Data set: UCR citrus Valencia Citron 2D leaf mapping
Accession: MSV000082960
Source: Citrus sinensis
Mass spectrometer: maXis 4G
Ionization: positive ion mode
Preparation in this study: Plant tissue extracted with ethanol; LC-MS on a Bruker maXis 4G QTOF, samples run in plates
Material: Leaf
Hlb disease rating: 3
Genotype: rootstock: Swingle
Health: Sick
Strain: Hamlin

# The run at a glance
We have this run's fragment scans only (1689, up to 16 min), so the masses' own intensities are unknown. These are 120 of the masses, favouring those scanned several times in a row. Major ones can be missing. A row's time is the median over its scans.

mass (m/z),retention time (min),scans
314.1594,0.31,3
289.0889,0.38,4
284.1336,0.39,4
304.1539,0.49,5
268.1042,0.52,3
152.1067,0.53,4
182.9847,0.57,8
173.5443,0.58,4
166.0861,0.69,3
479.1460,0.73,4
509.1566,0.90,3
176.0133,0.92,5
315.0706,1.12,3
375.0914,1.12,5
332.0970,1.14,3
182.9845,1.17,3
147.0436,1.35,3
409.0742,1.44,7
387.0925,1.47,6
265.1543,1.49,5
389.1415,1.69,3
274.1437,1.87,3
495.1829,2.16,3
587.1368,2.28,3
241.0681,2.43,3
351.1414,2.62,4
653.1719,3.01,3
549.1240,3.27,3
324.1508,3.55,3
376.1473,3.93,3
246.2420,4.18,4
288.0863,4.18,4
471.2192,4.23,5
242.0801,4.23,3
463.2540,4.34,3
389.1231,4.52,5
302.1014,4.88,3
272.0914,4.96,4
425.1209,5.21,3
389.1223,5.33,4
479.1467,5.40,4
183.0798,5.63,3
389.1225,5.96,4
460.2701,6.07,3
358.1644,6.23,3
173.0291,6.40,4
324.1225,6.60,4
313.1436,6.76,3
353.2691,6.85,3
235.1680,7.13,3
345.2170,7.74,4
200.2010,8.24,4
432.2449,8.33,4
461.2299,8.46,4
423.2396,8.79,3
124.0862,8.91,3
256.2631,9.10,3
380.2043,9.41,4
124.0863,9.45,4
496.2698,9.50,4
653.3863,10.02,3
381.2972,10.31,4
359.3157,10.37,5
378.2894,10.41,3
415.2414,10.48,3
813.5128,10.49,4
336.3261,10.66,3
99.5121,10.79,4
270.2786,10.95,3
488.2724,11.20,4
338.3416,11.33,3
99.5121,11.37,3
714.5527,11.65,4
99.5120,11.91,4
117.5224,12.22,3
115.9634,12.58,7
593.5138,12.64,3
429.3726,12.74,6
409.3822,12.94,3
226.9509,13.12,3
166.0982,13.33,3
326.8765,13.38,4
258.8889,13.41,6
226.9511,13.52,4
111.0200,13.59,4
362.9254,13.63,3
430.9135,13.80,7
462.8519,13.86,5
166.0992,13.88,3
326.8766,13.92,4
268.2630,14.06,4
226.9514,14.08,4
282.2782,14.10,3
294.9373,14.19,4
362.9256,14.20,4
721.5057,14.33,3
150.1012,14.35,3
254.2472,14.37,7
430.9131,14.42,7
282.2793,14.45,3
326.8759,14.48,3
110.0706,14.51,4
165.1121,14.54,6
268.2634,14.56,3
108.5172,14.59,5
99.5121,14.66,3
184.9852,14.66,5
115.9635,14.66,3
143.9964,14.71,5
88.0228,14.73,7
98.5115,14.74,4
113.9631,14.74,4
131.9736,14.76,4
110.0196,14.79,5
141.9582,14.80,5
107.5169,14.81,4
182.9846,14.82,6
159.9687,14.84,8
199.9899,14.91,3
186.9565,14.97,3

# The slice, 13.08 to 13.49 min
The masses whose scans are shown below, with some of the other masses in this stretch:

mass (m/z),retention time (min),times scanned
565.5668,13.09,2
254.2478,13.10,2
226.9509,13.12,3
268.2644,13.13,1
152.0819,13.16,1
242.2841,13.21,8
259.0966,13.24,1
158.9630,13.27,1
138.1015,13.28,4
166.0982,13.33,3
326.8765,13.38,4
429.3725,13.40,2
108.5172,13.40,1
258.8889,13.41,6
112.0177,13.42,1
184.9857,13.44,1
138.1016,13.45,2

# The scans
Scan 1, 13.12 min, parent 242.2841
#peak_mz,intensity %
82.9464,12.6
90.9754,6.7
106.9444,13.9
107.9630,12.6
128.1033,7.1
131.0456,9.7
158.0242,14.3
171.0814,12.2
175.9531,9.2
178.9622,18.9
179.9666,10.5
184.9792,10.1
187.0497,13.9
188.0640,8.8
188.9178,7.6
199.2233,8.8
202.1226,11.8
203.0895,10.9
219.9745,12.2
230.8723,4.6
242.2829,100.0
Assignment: Ion formula probably C16H36N+.

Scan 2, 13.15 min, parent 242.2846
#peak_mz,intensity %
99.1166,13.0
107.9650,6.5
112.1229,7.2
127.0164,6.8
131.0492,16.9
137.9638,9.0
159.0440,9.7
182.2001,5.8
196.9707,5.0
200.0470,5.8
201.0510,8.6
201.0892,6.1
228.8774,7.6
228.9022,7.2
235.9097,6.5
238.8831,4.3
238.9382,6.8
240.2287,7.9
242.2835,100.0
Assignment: Ion formula probably C16H36N+.

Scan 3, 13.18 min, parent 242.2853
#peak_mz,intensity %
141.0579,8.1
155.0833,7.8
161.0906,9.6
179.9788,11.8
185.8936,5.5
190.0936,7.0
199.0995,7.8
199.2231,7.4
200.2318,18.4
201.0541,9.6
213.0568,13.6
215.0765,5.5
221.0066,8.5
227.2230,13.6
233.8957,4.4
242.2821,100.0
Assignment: The ion is C16H36N+. A better scan would help confirm this.

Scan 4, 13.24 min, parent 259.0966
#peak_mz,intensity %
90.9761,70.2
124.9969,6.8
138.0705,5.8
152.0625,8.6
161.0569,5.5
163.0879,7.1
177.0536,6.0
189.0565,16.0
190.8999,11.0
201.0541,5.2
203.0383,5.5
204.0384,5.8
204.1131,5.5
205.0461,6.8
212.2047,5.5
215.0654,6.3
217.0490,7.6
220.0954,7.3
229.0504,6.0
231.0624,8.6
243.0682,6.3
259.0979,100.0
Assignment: Ion formula probably C15H15O4+.

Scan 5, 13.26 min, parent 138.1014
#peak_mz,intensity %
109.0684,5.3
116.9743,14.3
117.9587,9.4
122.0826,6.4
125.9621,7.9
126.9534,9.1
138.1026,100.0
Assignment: Ion formula probably C7H12N3+. A better scan would help confirm this.

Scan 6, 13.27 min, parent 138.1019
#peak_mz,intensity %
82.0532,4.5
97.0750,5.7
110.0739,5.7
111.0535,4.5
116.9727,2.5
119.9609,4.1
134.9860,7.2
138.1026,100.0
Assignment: Ion formula probably C7H12N3+. A better scan would help confirm this.

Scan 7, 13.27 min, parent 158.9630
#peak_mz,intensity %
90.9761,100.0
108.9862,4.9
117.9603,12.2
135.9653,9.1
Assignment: Reads as salt cluster ion.

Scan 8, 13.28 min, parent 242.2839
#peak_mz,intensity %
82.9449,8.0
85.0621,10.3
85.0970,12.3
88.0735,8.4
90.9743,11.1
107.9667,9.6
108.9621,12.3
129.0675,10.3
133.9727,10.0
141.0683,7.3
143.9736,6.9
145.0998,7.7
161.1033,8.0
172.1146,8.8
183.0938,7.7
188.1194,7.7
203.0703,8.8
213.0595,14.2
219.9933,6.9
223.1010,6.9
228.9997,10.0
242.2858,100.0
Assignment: Ion formula probably C16H36N+.

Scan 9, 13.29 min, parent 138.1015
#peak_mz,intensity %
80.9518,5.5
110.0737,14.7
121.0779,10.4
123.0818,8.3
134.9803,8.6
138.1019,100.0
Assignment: Ion formula probably C7H12N3+.

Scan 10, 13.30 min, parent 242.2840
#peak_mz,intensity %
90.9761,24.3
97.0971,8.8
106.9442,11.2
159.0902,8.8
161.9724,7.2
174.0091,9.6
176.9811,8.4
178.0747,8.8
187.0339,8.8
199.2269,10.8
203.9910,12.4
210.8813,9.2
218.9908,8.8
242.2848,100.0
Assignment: Ion formula probably C16H36N+.

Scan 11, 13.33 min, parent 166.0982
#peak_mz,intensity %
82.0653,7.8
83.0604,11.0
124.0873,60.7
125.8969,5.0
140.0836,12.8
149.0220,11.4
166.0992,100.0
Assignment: Mass differences fit C2H2O to 124.0873. Fragments with one fitting formula: 83.0604 C4H7N2+, 82.0653 C5H8N+. Formula: undetermined. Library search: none.

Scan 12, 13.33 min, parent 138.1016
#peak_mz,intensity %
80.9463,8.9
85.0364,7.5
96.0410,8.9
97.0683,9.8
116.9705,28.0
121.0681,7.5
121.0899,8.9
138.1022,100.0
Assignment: Ion formula probably C7H12N3+. A better scan would help confirm this.

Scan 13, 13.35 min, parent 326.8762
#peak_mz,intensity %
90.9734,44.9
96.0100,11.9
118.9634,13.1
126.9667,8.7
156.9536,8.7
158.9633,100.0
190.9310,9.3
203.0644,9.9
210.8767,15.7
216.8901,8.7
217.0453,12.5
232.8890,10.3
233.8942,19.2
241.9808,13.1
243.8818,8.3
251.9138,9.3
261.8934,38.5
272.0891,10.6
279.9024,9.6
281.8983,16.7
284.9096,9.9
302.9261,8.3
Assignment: Reads as inorganic or metal-containing ion. A better scan would help confirm this.

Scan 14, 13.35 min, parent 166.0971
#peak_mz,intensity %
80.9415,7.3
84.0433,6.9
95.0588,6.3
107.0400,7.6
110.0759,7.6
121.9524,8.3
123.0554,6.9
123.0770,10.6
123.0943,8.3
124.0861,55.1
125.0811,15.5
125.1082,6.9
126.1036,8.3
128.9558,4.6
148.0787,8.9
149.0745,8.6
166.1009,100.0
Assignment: Mass differences fit C2H2O to 124.0861. Tentative formulas, best first: C8H12N3O+ 0.66. The first would be C8H11N3O as [M+H]+. Under C8H12N3O+: assigned ions: 124.0861 C6H10N3+, 123.0554 C6H7N2O+, 95.0588 C5H7N2+, 84.0433 C4H6NO+. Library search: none.

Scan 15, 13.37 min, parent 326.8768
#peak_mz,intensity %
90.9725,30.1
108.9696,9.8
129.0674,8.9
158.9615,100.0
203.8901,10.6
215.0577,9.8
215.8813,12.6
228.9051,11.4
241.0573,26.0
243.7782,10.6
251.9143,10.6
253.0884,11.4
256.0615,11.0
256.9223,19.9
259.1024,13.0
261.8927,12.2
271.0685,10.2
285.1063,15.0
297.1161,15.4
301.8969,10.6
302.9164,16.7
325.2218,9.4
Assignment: Reads as inorganic or metal-containing ion. A better scan would help confirm this.

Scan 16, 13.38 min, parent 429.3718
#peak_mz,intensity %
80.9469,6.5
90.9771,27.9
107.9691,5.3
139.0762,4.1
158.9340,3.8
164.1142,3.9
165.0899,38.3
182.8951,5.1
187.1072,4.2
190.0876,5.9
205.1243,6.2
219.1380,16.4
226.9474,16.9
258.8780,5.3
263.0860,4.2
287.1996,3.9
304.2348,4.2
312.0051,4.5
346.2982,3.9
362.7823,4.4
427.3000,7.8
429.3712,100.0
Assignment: Ion formula probably C29H49O2+.

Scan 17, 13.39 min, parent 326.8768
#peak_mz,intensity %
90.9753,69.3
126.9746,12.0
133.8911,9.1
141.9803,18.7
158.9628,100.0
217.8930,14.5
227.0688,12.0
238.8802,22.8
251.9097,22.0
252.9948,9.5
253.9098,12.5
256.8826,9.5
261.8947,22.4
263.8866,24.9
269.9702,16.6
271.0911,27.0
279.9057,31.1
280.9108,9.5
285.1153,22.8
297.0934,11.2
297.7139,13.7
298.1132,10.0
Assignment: Reads as inorganic or metal-containing ion. A better scan would help confirm this.

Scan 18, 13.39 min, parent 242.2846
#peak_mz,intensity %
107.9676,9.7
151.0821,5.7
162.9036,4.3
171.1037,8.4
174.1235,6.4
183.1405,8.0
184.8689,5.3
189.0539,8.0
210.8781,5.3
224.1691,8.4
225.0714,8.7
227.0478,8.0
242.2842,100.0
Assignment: Ion formula probably C16H36N+.

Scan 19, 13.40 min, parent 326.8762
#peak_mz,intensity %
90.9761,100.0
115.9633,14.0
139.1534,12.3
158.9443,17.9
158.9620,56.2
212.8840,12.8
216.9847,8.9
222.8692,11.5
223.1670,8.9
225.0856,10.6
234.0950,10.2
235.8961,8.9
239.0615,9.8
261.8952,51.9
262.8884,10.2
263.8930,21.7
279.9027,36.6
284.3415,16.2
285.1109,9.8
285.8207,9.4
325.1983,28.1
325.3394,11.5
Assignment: Reads as inorganic or metal-containing ion. A better scan would help confirm this.

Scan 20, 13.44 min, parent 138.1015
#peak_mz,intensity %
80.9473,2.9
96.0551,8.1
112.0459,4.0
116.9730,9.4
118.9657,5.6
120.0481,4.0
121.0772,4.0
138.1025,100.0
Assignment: The ion is C7H12N3+. A better scan would help confirm this.

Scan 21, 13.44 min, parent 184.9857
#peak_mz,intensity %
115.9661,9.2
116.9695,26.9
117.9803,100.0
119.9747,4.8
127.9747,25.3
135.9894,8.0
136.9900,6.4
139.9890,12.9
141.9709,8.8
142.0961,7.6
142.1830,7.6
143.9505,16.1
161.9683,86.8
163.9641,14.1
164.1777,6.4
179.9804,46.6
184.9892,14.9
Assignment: Reads as inorganic or metal-containing ion.

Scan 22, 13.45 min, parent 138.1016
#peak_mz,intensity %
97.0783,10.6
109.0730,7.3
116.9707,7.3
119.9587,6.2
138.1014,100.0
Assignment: The ion is C7H12N3+. A better scan would help confirm this.

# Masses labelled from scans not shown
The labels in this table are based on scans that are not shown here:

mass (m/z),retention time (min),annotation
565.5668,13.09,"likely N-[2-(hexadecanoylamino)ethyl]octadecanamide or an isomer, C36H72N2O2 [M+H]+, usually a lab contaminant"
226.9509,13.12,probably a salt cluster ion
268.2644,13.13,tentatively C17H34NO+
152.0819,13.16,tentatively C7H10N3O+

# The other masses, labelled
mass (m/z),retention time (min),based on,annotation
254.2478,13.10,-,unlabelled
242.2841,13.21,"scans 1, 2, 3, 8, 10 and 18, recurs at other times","tentatively C16H36N+ (perhaps background, or a peak's tail)"
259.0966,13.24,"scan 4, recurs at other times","tentatively C15H15O4+ (perhaps background, or a peak's tail)"
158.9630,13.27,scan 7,probably a salt cluster ion
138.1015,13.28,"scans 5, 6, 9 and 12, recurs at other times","tentatively C7H12N3+ (perhaps background, or a peak's tail)"
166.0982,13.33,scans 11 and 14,unlabelled
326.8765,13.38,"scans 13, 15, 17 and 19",probably an inorganic or metal-containing ion
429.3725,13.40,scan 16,tentatively C29H49O2+
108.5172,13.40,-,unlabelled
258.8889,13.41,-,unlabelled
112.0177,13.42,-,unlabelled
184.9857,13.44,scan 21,probably an inorganic or metal-containing ion
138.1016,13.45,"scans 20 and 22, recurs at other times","probably C7H12N3+ (perhaps background, or a peak's tail)"